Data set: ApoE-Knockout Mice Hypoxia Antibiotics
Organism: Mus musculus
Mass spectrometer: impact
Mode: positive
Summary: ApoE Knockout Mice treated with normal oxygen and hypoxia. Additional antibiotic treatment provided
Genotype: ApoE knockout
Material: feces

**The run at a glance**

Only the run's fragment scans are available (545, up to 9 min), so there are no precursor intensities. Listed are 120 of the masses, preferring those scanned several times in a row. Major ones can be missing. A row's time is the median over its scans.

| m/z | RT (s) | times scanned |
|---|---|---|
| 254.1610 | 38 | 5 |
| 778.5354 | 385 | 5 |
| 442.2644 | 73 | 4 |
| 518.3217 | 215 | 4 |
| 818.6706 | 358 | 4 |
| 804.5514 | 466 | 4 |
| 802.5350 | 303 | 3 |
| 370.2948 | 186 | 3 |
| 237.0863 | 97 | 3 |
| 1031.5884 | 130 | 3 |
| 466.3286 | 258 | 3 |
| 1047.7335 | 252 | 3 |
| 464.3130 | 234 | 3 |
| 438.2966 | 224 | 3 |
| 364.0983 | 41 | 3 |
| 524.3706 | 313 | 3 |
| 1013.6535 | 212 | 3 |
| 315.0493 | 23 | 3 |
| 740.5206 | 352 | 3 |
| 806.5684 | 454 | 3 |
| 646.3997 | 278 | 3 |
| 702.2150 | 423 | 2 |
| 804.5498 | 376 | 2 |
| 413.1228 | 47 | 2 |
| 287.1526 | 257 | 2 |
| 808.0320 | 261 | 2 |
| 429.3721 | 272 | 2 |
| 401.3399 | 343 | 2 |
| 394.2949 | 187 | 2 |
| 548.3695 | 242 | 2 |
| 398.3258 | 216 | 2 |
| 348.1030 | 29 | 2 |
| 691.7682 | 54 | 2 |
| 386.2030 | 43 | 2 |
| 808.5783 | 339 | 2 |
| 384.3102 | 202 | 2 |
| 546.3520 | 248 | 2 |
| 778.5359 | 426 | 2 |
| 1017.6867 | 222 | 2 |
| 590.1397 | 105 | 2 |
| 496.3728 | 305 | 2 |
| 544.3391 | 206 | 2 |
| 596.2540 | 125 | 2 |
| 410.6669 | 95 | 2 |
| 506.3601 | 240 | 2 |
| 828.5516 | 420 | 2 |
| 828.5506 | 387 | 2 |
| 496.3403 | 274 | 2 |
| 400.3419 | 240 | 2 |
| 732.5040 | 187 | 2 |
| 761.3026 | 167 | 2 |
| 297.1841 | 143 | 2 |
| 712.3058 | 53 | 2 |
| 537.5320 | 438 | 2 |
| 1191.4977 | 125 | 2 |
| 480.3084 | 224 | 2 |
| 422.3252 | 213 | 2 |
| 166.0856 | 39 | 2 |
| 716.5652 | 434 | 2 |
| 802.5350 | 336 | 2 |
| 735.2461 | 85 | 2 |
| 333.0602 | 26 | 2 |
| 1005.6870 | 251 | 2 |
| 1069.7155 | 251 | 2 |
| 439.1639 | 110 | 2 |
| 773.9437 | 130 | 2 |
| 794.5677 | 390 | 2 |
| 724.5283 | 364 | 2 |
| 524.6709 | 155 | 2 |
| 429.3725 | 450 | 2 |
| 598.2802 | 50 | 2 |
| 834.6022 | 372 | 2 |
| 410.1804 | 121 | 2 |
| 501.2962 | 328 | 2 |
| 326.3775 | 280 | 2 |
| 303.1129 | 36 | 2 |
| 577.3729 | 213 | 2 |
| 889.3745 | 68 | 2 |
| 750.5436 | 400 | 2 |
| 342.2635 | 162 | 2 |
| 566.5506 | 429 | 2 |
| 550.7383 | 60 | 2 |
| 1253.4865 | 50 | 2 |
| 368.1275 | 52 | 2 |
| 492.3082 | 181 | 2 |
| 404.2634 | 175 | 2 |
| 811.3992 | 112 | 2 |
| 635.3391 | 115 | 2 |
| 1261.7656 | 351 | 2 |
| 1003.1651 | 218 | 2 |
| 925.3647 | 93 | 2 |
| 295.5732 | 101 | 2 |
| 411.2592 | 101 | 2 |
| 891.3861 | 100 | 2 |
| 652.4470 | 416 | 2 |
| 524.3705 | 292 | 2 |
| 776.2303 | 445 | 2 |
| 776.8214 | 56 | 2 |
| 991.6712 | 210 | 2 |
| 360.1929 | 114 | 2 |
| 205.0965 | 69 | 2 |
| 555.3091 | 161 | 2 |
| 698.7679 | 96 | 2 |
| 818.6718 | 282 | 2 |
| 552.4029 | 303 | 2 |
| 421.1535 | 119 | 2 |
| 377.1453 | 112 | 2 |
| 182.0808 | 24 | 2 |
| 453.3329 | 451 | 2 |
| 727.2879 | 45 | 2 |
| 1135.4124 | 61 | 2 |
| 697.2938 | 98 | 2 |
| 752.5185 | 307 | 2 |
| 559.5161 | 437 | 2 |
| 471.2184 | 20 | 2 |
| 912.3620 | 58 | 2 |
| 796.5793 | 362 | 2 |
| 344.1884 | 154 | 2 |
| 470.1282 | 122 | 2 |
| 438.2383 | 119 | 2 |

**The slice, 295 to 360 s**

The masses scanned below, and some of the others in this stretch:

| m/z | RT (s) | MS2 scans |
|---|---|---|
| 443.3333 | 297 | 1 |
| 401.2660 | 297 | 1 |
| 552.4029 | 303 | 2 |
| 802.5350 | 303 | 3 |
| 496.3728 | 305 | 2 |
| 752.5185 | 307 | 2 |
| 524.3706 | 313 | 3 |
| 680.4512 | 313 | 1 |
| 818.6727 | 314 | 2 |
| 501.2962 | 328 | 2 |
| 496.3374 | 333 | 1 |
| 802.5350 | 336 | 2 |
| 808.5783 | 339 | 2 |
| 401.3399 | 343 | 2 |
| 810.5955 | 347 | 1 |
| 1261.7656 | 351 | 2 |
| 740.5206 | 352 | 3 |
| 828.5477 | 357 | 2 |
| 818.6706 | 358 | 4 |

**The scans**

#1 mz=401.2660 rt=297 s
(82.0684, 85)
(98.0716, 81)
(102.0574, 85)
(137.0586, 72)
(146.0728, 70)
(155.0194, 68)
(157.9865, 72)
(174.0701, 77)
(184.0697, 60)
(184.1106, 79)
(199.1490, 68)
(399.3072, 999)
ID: Composition C23H38NaO4+; not identified further. Another ion of the same compound would help confirm this. Some main peaks are unassigned, so the spectrum may be mixed.

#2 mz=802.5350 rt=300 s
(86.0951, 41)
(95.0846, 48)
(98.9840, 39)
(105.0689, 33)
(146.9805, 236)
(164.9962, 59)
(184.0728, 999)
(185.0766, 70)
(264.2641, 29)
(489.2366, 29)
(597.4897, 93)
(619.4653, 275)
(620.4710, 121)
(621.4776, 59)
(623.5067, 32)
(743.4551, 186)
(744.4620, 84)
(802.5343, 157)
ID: Composition C44H78NNaO8P+; not identified further. (p = 0.94). Class: Glycerophospholipids.
Annotated peaks: 95.0846 C7H11+; 146.9805 C2H5NaO4P+; 802.5343 precursor

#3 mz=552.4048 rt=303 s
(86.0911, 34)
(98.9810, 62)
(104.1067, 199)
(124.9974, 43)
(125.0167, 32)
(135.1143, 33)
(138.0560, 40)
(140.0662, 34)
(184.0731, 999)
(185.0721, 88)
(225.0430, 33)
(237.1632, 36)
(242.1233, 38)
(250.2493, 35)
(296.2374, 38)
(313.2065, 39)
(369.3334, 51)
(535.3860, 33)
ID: Level 3: LPC 20:0 | C28H58NO7P | [M+H]+. The spectrum gives chain length, not branching or attachment site.
Annotated peaks: 104.1067 C5H14NO+; 184.0731 C5H15NO4P+; 369.3334 C23H45O3+ loss of C5H14NO4P

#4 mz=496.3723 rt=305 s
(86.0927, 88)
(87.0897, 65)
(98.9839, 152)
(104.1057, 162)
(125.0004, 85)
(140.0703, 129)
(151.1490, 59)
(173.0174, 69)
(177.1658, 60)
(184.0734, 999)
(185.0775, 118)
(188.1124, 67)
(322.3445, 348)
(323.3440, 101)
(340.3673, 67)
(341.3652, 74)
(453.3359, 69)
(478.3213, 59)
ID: By mass alone: 140.0703 C7H10NO2+.

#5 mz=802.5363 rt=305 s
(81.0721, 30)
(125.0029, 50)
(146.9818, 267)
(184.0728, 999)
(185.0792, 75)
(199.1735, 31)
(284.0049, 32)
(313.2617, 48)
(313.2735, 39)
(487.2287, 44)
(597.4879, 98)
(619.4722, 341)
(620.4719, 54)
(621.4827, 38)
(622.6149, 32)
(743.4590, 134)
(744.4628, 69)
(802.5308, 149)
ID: Composition C44H78NNaO8P+; not identified further. (p = 0.94). Class: Glycerophospholipids.
Annotated peaks: 146.9818 C2H5NaO4P+; 619.4722 C41H63O4+; 743.4590 C41H69NaO8P+ loss of C3H9N; 802.5308 precursor

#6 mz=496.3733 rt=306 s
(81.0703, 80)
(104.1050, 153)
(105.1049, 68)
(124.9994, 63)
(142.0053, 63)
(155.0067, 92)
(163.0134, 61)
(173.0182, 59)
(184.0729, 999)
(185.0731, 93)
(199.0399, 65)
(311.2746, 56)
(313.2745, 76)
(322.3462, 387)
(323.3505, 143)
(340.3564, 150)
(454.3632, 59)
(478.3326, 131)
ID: Ion C25H55NO6P+, likely [M+H]+ of C25H54NO6P; structure open. (p = 0.73). Class: Glycerophospholipids.
Annotated peaks: 81.0703 C6H9+; 124.9994 C2H6O4P+; 184.0729 C5H15NO4P+; 322.3462 C22H44N+; 340.3564 C22H46NO+ loss of C3H9O5P; 454.3632 C23H53NO5P+ loss of C2H2O

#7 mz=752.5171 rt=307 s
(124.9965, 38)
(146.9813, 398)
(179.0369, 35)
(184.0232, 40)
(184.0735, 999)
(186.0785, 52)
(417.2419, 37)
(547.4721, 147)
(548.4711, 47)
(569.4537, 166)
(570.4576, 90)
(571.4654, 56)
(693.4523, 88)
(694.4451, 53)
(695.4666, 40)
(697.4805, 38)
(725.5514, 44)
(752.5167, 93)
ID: Ion formula probably C42H75NO8P+. (p = 0.50).
Annotated peaks: 184.0735 C5H15NO4P+; 547.4721 C35H63O4+; 752.5167 precursor

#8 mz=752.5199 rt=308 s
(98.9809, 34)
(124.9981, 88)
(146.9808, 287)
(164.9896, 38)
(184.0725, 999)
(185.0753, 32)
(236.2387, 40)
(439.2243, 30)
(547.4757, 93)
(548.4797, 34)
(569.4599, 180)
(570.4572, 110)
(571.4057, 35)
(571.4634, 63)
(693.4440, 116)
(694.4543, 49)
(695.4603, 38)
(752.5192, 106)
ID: Ion formula probably C42H75NO8P+. (p = 0.50).
Annotated peaks: 184.0725 C5H15NO4P+; 693.4440 C39H66O8P+ loss of C3H9N; 752.5192 precursor

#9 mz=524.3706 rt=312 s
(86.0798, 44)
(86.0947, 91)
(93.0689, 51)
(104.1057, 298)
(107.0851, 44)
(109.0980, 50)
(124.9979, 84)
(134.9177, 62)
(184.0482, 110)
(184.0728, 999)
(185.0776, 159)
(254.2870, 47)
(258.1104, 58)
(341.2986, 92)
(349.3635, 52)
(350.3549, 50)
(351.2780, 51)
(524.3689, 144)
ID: Fragments are those of a lysophosphatidylcholine. Mass fits LPC 18:0, C26H54NO7P, as [M+H]+. Branching and the place of the chain on the backbone are not determined.
Annotated peaks: 93.0689 C7H9+; 104.1057 C5H14NO+; 107.0851 C8H11+; 184.0728 C5H15NO4P+; 524.3689 precursor

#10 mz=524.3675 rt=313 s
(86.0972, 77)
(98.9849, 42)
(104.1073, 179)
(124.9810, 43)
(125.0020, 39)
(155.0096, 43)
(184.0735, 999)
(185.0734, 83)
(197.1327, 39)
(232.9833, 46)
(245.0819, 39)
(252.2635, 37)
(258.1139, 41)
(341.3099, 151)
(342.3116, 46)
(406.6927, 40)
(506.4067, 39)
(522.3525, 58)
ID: [M+H]+ of LPC 18:0, C26H54NO7P (rule-based lipid annotation). Branching and the place of the chain on the backbone are not determined.
Annotated peaks: 104.1073 C5H14NO+; 155.0096 C3H8O5P+; 184.0735 C5H15NO4P+

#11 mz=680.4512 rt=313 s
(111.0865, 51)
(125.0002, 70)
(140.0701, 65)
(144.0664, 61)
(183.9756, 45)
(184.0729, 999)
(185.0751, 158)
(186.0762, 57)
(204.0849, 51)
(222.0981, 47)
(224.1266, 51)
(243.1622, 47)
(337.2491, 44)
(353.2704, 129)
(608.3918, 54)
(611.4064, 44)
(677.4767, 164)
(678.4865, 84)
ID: Ion formula probably C34H67NO10P+. (p = 0.88). Class: Glycerophospholipids. A better scan would help confirm this.
Annotated peaks: 125.0002 C2H6O4P+; 140.0701 C7H10NO2+; 184.0729 C5H15NO4P+; 204.0849 C8H14NO5+; 224.1266 C12H18NO3+; 337.2491 C17H38O4P+; 353.2704 C24H35NO+•; 608.3918 C30H59NO9P+ loss of C4H8O

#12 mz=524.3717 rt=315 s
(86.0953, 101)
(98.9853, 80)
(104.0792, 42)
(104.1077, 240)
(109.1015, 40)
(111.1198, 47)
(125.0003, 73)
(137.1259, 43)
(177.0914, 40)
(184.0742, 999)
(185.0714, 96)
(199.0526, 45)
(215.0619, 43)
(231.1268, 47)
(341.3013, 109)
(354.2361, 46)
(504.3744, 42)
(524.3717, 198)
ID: Lipid: LPC 18:0 (C26H54NO7P, [M+H]+). Branching and the place of the chain on the backbone are not determined.
Annotated peaks: 86.0953 C5H12N+; 109.1015 C8H13+; 125.0003 C2H6O4P+; 524.3717 precursor

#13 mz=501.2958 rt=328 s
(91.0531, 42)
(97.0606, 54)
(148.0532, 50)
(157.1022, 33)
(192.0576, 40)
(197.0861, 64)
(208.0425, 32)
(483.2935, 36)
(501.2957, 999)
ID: Ion formula probably C24H47NaO7P+. Another ion of the same compound would help confirm this.

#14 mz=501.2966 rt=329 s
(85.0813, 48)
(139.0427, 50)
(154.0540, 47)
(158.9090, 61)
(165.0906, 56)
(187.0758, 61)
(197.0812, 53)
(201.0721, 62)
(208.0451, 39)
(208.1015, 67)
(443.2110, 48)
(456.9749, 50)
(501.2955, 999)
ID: Ion formula probably C31H42NaO4+. Another ion of the same compound would help confirm this.

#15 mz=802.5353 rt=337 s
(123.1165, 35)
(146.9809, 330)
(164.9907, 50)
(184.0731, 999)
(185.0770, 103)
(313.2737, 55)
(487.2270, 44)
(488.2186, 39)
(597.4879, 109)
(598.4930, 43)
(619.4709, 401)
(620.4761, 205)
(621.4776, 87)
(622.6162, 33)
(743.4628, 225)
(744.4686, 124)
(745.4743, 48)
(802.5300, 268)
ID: Composition C44H78NNaO8P+; not identified further. (p = 0.94). Class: Glycerophospholipids.
Annotated peaks: 146.9809 C2H5NaO4P+; 313.2737 C19H37O3+; 619.4709 C41H63O4+; 743.4628 C41H69NaO8P+ loss of C3H9N; 744.4686 C41H70NaO8P+•; 802.5300 precursor

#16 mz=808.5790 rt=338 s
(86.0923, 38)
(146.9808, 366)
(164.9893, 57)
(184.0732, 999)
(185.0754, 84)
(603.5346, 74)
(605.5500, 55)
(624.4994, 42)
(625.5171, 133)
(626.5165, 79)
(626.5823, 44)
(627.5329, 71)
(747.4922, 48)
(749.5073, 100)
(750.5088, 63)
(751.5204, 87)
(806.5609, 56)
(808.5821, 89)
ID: Ion formula probably C44H84NNaO8P+. (p = 0.68). Class: Glycerophospholipids. A better scan would help confirm this.
Annotated peaks: 146.9808 C2H5NaO4P+; 603.5346 C39H71O4+; 605.5500 C39H73O4+; 749.5073 C41H75NaO8P+ loss of C3H9N; 751.5204 C41H77NaO8P+ loss of C3H7N; 808.5821 precursor

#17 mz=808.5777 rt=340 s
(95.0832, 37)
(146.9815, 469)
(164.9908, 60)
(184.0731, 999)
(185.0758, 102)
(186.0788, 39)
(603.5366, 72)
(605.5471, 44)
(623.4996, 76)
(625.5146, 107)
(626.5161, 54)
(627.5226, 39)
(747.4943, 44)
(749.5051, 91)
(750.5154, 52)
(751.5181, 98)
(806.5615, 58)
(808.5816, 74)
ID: Ion formula probably C44H84NNaO8P+. A better scan would help confirm this. (p = 0.63).
Annotated peaks: 146.9815 C2H5NaO4P+; 164.9908 C2H7NaO5P+; 749.5051 C41H75NaO8P+ loss of C3H9N; 808.5816 precursor

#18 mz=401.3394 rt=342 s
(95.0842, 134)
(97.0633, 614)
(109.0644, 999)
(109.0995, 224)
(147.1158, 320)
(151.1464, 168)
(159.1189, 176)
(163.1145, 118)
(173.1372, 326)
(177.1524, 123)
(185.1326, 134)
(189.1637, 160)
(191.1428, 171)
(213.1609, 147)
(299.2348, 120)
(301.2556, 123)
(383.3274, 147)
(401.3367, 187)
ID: Composition C27H45O2+; not identified further. A better scan would help confirm this.

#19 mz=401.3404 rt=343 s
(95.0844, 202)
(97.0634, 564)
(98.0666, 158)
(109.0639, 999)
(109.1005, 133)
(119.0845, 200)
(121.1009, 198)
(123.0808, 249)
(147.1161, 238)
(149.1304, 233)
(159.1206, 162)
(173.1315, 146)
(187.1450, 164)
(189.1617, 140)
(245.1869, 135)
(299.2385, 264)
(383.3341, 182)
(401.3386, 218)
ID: Composition C27H45O2+; not identified further. (p = 1.00). Class: Steroids and steroid derivatives.
Chance of each structure for C27H44O2 [M+H]+: 7-alpha-hydroxy-4-cholesten-3-one, CC(C)CCCC(C)C1CCC2C3C(O)CC4=CC(=O)CCC4(C)C3CCC12C, p=0.17; 25-epoxycholesterol, CC(CCC1OC1(C)C)C1CCC2C3CC=C4CC(O)CCC4(C)C3CCC12C, p=0.08; 3-oxocholest-4-en-26-ol, CC(CO)CCCC(C)C1CCC2C3CCC4=CC(=O)CCC4(C)C3CCC12C, p=0.07; CC(C)CCCC(C)C1CCC2C3CC(O)C4=CC(=O)CCC4(C)C3CCC12C, p=0.06; CCC(CCC(C)(C)O)C1CCC2C3CCC4=CC(=O)CCC4(C)C3CCC12C, p=0.05; not listed, p=0.57
Annotated peaks: 95.0844 C7H11+; 109.0639 C7H9O+; 109.1005 C8H13+; 119.0845 C9H11+; 121.1009 C9H13+; 123.0808 C8H11O+; 147.1161 C11H15+; 173.1315 C13H17+; 401.3386 precursor

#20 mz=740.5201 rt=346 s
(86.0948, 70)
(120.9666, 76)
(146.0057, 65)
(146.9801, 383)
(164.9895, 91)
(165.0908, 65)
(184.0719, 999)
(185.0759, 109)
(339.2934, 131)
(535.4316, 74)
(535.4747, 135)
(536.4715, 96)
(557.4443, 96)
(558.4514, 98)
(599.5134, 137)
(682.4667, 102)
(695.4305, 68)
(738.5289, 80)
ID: Ion formula probably C41H75NO8P+. (p = 0.88). Class: Glycerophospholipids.
Annotated peaks: 165.0908 C10H13O2+; 184.0719 C5H15NO4P+; 535.4316 C33H59O5+; 535.4747 C37H61NO+•; 558.4514 C35H60NO4+ loss of C6H15O4P; 599.5134 C36H72O4P+ loss of C5H3NO4

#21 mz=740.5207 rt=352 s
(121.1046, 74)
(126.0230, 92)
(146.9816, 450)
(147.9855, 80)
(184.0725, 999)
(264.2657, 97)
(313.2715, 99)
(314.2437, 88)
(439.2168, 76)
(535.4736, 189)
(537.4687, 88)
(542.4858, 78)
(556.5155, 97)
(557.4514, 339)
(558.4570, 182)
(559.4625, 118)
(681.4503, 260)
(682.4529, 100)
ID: Composition C41H75NO8P+; not identified further. (p = 0.91). Class: Glycerophospholipids.
Annotated peaks: 184.0725 C5H15NO4P+; 313.2715 C19H37O3+; 535.4736 C37H61NO+•

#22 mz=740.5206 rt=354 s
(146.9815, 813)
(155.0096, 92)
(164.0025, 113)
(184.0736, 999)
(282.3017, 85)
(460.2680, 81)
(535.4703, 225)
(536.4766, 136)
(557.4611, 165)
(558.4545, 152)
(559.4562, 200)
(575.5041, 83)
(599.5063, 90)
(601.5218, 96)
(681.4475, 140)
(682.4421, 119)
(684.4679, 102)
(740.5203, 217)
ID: Ion formula probably C41H75NO8P+. (p = 0.76). Class: Glycerophospholipids.
Annotated peaks: 155.0096 C3H8O5P+; 184.0736 C5H15NO4P+; 535.4703 C34H63O4+; 536.4766 C30H67NO4P+; 681.4475 C38H66O8P+ loss of C3H9N; 682.4421 C37H65NO8P+ loss of C4H10; 684.4679 C38H69O8P+•; 740.5203 precursor

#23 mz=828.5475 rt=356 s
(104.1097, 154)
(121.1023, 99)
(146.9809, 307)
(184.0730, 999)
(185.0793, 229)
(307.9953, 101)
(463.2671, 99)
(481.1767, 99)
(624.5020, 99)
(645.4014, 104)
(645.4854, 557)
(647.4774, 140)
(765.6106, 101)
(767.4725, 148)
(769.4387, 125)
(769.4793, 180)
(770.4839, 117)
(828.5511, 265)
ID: Composition C46H80NNaO8P+; not identified further. (p = 0.93). Class: Glycerophospholipids. A better scan would help confirm this.
Annotated peaks: 146.9809 C2H5NaO4P+; 770.4839 C43H72NaO8P+•; 828.5511 precursor

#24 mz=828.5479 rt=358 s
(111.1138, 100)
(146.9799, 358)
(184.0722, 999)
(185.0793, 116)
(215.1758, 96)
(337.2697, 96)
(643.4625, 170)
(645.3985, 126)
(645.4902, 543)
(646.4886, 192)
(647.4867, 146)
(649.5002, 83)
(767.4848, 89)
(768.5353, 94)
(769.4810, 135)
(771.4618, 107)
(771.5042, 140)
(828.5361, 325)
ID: Composition C46H80NNaO8P+; not identified further. A better scan would help confirm this.

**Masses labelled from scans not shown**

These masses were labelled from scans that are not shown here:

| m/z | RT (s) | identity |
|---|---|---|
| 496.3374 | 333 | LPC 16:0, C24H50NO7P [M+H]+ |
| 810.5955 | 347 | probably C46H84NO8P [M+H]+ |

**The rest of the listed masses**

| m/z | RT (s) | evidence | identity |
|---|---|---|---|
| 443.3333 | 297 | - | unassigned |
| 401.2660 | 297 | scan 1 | probably C23H38NaO4+ (the spectrum may be mixed) |
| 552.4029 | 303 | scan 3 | LPC 20:0, C28H58NO7P [M+H]+ |
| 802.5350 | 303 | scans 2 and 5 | C44H78NNaO8P+ |
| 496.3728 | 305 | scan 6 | probably C25H54NO6P [M+H]+ |
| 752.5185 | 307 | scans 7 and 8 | tentatively C42H75NO8P+ |
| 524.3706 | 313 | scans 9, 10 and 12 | LPC 18:0, C26H54NO7P [M+H]+ |
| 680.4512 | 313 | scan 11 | tentatively C34H67NO10P+ |
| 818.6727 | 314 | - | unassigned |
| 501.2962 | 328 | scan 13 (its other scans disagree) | tentatively C24H47NaO7P+ |
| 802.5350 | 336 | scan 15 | C44H78NNaO8P+ |
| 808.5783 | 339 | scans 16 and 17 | tentatively C44H84NNaO8P+ |
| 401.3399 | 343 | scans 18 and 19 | probably C27H45O2+ |
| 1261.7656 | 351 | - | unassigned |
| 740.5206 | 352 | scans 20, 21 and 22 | tentatively C41H75NO8P+ |
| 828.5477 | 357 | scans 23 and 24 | probably C46H80NNaO8P+ |
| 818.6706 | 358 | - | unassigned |